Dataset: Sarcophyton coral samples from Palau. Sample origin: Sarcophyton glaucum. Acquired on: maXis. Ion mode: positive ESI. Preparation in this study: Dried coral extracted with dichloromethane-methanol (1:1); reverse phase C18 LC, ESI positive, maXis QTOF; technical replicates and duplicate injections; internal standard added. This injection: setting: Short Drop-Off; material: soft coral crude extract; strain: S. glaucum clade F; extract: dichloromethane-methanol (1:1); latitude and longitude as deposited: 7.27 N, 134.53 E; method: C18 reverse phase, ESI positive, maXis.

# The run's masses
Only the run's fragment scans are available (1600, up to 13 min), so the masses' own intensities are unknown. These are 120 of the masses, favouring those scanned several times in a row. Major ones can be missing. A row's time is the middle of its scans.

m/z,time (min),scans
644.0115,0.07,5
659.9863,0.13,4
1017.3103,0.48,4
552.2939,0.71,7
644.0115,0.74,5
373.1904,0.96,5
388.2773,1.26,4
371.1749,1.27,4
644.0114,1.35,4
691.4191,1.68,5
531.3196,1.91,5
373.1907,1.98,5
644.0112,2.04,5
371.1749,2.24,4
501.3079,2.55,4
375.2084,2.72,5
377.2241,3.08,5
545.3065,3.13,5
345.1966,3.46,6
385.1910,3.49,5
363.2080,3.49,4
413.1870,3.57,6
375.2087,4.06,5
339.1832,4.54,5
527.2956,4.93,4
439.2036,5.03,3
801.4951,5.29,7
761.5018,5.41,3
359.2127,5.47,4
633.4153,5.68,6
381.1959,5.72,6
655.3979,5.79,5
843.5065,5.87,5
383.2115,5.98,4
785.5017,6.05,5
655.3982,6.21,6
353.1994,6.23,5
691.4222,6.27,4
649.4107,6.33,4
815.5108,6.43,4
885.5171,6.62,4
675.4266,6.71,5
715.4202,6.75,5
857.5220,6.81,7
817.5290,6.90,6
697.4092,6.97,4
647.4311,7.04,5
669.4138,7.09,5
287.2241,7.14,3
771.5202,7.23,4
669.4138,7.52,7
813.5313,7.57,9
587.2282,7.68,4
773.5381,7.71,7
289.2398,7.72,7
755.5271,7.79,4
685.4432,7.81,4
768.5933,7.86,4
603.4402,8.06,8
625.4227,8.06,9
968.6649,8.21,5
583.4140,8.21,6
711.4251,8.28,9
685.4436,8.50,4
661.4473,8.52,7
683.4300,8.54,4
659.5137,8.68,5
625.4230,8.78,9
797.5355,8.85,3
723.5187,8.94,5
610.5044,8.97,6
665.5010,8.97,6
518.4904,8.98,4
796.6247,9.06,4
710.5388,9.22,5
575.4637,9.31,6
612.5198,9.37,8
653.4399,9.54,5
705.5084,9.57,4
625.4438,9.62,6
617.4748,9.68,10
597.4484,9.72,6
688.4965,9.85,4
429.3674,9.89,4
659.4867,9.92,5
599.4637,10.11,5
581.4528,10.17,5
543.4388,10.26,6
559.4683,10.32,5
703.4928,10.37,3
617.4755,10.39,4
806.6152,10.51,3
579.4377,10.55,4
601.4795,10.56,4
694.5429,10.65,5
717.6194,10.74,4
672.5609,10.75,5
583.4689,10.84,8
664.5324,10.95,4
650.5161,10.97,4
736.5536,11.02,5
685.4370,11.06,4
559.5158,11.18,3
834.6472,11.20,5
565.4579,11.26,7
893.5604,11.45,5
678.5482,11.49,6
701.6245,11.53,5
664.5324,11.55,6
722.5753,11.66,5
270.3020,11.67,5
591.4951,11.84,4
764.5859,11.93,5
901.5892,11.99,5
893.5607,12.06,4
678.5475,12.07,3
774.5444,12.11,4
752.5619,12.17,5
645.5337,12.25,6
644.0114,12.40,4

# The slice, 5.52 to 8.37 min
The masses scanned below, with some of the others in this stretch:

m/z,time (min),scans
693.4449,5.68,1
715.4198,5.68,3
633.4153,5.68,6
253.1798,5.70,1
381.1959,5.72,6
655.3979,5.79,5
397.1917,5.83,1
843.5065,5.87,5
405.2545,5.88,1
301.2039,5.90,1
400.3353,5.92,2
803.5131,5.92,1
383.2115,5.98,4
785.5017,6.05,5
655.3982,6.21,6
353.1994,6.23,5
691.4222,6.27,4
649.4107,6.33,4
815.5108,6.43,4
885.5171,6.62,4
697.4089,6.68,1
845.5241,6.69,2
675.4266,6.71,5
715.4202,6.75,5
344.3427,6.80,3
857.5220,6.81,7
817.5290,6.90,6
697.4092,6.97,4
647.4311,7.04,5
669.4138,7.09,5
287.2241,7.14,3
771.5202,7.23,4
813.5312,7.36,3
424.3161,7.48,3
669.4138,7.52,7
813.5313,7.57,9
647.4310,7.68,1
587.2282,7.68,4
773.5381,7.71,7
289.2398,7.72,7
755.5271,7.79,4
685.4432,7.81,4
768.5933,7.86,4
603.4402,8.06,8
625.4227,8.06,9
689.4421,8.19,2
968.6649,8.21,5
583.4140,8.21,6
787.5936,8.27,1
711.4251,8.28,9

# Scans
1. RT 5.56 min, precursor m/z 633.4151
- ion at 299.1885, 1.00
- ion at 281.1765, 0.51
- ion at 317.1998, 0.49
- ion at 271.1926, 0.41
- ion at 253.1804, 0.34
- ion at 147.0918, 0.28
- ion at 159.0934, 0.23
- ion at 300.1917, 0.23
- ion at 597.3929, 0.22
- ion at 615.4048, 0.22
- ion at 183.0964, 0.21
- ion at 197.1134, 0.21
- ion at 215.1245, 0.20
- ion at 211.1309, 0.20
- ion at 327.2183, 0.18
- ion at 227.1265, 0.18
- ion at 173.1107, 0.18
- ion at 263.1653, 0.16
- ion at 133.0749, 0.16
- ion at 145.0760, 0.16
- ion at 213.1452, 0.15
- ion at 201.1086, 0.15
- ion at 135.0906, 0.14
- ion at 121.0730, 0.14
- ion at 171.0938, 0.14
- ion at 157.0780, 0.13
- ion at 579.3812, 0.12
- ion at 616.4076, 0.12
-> Best ion formula, uncertain: C40H57O6+. This ion alone may not settle the call. Much of the strong signal is not assigned to this ion.

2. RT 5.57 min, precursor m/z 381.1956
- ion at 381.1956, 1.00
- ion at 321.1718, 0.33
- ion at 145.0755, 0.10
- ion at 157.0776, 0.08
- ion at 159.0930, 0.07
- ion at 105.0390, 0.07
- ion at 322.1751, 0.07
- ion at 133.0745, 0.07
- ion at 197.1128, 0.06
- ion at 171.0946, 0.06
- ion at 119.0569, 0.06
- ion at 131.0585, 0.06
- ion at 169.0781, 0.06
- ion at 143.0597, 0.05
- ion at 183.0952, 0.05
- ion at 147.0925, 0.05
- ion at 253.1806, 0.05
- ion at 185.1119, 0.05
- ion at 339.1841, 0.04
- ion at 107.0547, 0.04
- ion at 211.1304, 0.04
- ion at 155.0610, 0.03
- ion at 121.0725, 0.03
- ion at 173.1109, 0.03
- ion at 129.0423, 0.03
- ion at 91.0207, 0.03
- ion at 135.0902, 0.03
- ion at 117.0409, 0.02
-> Best ion formula, uncertain: C19H22FN8+. This scan alone may not settle the call.

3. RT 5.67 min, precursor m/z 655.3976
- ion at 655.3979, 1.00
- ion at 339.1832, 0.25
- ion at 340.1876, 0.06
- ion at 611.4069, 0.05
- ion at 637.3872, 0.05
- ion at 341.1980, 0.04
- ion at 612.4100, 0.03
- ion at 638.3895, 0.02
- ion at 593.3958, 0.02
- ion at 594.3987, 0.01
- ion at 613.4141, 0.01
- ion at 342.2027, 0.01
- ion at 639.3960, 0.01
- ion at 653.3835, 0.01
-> C40H56NaO6+; most likely C40H56O6 as [M+Na]+. No structure assigned.

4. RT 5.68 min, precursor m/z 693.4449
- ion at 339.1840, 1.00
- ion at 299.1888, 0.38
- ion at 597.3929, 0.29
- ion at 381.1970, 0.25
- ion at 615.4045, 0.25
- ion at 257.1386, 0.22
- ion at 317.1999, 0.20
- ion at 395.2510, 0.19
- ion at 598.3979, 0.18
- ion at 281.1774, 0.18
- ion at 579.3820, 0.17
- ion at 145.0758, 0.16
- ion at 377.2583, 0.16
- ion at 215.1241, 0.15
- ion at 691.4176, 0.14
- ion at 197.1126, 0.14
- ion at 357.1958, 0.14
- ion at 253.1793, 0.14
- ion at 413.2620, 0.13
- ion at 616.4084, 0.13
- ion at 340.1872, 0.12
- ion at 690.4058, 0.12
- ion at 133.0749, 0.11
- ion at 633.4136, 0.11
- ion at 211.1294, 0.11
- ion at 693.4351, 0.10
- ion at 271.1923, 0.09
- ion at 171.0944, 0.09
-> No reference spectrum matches. No formula scored well. Small ions: 145.0758 C9H9N2+.

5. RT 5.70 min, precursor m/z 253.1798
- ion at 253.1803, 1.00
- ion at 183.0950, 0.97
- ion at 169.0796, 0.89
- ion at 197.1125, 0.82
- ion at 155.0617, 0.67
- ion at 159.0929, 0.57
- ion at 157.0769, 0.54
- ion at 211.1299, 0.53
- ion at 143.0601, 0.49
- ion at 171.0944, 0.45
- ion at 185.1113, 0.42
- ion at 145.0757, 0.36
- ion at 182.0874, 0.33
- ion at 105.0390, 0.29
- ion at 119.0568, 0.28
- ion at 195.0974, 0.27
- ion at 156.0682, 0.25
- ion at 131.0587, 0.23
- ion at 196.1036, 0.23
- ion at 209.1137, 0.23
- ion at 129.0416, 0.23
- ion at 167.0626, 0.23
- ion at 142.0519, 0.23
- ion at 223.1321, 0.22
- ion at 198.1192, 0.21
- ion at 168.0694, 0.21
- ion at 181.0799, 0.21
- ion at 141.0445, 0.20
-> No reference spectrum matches. No formula scored well.

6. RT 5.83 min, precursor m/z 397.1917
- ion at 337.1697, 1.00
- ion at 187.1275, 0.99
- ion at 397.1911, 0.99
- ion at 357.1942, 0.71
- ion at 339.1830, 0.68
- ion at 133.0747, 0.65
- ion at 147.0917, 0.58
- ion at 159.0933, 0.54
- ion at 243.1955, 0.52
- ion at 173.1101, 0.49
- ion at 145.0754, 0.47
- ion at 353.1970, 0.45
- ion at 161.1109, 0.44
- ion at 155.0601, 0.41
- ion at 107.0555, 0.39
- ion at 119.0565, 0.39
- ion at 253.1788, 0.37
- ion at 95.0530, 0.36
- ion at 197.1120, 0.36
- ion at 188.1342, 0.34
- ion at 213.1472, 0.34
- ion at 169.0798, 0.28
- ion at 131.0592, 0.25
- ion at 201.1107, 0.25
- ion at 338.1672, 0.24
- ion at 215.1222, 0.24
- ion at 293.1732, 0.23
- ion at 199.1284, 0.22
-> Best ion formula, uncertain: C26H25N2O2+. Much of the strong signal is not assigned to this ion.

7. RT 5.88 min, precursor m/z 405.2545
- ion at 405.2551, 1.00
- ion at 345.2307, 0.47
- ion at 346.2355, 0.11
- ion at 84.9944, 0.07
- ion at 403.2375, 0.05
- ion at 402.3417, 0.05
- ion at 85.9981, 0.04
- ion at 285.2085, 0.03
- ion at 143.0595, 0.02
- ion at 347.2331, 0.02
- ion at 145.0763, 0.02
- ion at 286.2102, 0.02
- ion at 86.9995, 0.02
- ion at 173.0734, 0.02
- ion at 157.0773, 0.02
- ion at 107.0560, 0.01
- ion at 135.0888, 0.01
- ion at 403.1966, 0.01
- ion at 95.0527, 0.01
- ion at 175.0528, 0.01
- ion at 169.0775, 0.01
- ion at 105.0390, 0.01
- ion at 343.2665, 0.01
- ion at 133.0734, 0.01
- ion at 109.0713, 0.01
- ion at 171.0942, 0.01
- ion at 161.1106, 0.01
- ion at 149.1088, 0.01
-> Best ion formula, uncertain: C26H33N2O2+.

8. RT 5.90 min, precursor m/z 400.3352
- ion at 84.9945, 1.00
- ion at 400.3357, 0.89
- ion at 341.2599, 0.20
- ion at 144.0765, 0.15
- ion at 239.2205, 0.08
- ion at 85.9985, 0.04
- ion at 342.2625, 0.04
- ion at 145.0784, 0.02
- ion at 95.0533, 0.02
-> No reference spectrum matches. No formula scored well. Neutral losses: C3H9N to 341.2599. Small ions: 144.0765 C5H10N3O2+.

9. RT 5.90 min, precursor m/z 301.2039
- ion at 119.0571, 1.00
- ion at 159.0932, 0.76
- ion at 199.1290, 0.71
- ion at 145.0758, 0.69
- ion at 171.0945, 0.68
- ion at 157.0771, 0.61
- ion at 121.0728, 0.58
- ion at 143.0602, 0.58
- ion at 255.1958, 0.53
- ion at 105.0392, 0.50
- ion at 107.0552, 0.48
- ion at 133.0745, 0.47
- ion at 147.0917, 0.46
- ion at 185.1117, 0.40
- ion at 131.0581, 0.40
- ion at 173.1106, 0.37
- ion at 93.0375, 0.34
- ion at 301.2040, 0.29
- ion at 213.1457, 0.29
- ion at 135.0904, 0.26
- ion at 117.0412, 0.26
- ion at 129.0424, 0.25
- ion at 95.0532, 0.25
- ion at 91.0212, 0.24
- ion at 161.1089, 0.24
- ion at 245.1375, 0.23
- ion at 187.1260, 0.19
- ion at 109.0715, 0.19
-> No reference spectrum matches. No formula scored well. Small ions: 145.0758 C9H9N2+, 143.0602 C9H7N2+.

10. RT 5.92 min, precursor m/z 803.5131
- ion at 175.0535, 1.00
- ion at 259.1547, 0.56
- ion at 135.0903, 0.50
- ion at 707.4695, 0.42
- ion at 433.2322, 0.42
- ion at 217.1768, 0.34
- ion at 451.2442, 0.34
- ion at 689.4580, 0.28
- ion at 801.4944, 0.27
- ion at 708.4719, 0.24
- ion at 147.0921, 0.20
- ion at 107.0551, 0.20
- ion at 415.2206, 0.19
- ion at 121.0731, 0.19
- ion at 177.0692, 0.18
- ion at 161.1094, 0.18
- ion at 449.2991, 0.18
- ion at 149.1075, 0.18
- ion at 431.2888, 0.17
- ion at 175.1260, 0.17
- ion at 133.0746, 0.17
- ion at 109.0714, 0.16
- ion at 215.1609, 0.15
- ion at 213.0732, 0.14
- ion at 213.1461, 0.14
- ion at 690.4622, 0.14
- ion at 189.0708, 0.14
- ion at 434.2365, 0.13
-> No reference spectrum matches. No formula scored well. Small ions: 149.1075 C9H13N2+.

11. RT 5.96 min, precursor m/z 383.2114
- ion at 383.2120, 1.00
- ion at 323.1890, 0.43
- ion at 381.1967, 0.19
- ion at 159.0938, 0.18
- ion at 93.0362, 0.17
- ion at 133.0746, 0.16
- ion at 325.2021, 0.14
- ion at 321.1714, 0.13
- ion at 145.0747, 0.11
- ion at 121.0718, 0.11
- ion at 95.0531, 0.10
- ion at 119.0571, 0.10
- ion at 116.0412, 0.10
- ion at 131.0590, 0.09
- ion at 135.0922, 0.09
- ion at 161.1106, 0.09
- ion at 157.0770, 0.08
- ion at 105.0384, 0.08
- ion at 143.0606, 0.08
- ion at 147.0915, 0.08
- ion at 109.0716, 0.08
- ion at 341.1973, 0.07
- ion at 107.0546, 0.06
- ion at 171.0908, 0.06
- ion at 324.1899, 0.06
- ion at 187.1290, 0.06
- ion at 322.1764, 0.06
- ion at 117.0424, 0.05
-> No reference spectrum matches. No formula scored well. Neutral losses: C2H4O2 to 323.1890. Small ions: 143.0606 C9H7N2+, 135.0922 C8H11N2+.

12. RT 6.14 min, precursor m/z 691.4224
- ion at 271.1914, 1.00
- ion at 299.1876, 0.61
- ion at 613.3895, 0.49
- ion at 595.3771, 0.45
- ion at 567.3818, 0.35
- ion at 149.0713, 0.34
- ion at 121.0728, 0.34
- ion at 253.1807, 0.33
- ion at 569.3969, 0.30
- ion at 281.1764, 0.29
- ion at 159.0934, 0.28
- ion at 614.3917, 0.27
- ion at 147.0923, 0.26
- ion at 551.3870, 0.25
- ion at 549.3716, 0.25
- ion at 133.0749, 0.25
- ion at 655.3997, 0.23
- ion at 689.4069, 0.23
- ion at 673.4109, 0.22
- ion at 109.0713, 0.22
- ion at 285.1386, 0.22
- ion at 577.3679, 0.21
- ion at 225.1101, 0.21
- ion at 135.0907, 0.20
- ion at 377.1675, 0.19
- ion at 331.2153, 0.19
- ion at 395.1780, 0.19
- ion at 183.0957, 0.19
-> Ion C36H52FN10O3+; neutral C36H51FN10O3, RDBE 16; structure open.
Peak formulas, by exact mass:
  673.4109 C36H50FN10O2+ (loss of H2O)
  655.3997 C36H48FN10O+ (loss of 2 H2O)
  613.3895 C34H46FN10+ (loss of C2H6O3)
  595.3771 C33H48FN6O3+ (loss of C3H4N4)
  395.1780 C23H24FN2O3+
  331.2153 C20H29NO3+•
  285.1386 C20H17N2+
  271.1914 C16H23N4+
  253.1807 C15H25O3+
  135.0907 C8H11N2+

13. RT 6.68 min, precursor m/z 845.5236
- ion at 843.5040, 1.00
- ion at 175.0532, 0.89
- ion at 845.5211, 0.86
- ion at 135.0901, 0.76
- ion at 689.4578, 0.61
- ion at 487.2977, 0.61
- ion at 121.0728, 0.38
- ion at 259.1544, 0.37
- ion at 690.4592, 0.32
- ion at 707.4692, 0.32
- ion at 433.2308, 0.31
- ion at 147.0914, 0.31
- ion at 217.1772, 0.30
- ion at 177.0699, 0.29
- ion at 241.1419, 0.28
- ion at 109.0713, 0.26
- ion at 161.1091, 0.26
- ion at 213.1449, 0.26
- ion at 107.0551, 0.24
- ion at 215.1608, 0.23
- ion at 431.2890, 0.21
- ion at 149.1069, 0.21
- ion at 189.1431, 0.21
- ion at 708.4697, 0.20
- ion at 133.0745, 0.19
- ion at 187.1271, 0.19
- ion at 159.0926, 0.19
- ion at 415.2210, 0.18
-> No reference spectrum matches. No formula scored well. Small ions: 149.1069 C9H13N2+.

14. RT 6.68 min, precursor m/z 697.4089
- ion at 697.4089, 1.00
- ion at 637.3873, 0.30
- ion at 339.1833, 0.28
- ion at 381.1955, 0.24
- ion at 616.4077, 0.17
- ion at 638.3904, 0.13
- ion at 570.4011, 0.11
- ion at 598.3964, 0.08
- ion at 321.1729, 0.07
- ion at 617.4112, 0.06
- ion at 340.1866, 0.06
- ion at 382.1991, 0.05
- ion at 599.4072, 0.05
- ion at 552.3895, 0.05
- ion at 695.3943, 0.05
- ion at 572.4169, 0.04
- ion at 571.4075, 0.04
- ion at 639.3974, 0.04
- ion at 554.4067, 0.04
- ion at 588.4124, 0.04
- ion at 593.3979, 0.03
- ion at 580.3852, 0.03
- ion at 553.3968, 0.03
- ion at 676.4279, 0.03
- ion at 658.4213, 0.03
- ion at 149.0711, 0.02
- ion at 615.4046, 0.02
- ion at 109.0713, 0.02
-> Best ion formula, uncertain: C42H58NaO7+. This ion alone may not settle the call.

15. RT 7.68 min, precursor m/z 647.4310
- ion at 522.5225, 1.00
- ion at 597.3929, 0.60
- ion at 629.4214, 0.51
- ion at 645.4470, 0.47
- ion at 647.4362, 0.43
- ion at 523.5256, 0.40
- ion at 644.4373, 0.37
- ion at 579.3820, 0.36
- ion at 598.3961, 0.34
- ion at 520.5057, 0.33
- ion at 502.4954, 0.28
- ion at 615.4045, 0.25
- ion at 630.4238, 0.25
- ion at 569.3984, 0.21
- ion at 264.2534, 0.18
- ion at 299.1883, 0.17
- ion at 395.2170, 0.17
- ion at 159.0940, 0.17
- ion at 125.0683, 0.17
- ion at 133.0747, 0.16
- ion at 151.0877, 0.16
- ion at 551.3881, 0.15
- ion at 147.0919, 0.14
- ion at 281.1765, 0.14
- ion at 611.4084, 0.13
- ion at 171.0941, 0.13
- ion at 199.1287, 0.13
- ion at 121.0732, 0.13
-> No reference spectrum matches. No formula scored well. Neutral losses: CH4O to 615.4045, 2 H2O to 611.4084.

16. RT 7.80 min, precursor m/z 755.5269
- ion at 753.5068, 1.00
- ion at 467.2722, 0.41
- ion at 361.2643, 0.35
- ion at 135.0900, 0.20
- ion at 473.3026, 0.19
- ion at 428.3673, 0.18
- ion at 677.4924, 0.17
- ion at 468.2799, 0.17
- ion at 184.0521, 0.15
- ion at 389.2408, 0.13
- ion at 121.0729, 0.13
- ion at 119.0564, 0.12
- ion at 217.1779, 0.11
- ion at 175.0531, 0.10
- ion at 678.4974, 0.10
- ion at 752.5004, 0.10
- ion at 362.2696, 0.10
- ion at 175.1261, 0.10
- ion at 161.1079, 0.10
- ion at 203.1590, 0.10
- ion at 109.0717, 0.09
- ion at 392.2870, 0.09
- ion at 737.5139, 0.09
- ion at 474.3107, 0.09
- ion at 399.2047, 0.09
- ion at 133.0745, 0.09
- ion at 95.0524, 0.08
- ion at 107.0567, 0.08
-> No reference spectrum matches. No formula scored well.

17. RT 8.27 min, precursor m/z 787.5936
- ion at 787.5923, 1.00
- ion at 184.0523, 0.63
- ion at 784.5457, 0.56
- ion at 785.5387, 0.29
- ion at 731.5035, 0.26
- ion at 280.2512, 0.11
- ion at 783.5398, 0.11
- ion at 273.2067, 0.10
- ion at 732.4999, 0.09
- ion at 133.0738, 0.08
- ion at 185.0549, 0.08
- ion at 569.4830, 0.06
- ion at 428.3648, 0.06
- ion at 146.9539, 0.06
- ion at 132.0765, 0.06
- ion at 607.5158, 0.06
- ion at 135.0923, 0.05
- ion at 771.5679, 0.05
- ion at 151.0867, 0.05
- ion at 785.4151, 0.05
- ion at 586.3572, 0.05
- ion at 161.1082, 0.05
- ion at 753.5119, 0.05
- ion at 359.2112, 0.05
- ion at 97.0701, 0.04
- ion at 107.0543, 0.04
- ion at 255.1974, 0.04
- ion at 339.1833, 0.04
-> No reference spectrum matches. No formula scored well. Small ions: 151.0867 C8H11N2O+.

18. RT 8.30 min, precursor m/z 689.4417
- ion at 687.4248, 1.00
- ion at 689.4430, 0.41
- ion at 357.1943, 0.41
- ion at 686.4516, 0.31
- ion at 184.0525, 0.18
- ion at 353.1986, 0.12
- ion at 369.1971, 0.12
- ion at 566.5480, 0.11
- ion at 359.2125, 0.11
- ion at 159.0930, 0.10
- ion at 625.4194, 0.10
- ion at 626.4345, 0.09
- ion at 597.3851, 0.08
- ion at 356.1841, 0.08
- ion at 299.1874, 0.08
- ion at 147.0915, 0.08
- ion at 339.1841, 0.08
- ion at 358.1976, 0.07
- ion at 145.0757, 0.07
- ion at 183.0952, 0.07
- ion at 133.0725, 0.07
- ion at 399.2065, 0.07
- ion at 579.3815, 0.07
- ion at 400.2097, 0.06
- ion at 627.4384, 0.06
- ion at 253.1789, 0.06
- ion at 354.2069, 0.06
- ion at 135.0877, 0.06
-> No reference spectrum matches. No formula scored well. Small ions: 145.0757 C9H9N2+.

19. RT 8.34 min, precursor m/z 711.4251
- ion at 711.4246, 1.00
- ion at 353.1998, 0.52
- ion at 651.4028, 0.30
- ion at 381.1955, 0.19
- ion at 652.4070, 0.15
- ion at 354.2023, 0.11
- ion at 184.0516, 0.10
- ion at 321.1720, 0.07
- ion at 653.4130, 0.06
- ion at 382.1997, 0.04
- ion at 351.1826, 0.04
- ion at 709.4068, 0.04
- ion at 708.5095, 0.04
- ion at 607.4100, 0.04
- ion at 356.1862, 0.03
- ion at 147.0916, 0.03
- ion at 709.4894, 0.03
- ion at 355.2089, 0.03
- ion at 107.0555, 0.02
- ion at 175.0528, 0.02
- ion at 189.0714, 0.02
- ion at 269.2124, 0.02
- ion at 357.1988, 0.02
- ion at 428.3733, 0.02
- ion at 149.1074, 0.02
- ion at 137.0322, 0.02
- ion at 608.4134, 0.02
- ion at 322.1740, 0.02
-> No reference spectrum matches. No formula scored well. Neutral losses: C2H4O2 to 651.4028.

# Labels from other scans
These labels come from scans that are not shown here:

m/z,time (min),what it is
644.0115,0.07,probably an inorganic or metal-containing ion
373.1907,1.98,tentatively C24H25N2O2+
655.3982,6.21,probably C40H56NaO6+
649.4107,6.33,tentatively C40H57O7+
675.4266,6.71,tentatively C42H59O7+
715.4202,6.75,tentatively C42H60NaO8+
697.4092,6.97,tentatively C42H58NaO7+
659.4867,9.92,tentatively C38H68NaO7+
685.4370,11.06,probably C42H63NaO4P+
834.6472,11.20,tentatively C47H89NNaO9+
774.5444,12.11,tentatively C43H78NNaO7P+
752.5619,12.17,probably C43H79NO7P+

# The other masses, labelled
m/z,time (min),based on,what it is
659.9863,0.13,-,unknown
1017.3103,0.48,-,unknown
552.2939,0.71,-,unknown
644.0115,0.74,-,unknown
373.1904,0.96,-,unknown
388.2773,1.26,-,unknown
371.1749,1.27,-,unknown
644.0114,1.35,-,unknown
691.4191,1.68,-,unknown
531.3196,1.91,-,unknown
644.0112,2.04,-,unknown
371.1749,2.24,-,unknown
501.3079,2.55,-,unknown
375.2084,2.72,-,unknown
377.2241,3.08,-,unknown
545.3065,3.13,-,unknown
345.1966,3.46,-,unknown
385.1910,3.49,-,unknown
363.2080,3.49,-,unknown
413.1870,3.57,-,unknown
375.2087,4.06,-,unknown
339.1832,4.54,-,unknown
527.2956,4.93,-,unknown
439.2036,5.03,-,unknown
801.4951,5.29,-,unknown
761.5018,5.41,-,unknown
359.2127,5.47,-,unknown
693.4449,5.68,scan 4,unknown
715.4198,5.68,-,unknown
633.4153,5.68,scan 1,tentatively C40H57O6+ (the spectrum may be mixed)
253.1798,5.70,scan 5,unknown
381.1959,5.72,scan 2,tentatively C19H22FN8+
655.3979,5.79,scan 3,probably C40H56O6 [M+Na]+
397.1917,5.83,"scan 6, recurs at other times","tentatively C26H25N2O2+ (the spectrum may be mixed) (perhaps background, or a peak's tail)"
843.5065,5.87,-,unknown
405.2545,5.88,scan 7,tentatively C26H33N2O2+
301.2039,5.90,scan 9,unknown
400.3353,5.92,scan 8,unknown
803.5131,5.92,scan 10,unknown
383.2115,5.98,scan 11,unknown
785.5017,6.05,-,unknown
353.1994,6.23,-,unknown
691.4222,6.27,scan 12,C36H52FN10O3+
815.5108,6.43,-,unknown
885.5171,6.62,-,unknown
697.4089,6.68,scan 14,tentatively C42H58NaO7+
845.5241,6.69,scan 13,unknown
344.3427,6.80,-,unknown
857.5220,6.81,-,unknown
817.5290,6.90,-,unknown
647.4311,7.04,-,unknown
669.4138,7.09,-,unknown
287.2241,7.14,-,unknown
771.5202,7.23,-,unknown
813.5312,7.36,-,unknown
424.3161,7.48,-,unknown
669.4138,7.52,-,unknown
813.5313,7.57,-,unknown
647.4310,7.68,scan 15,unknown
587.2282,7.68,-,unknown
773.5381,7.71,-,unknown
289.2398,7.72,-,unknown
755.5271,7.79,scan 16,unknown
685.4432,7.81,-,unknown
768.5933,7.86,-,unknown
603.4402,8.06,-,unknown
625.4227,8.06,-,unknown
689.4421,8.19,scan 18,unknown
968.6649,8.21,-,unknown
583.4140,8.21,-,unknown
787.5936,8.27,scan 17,unknown
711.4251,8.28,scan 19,unknown
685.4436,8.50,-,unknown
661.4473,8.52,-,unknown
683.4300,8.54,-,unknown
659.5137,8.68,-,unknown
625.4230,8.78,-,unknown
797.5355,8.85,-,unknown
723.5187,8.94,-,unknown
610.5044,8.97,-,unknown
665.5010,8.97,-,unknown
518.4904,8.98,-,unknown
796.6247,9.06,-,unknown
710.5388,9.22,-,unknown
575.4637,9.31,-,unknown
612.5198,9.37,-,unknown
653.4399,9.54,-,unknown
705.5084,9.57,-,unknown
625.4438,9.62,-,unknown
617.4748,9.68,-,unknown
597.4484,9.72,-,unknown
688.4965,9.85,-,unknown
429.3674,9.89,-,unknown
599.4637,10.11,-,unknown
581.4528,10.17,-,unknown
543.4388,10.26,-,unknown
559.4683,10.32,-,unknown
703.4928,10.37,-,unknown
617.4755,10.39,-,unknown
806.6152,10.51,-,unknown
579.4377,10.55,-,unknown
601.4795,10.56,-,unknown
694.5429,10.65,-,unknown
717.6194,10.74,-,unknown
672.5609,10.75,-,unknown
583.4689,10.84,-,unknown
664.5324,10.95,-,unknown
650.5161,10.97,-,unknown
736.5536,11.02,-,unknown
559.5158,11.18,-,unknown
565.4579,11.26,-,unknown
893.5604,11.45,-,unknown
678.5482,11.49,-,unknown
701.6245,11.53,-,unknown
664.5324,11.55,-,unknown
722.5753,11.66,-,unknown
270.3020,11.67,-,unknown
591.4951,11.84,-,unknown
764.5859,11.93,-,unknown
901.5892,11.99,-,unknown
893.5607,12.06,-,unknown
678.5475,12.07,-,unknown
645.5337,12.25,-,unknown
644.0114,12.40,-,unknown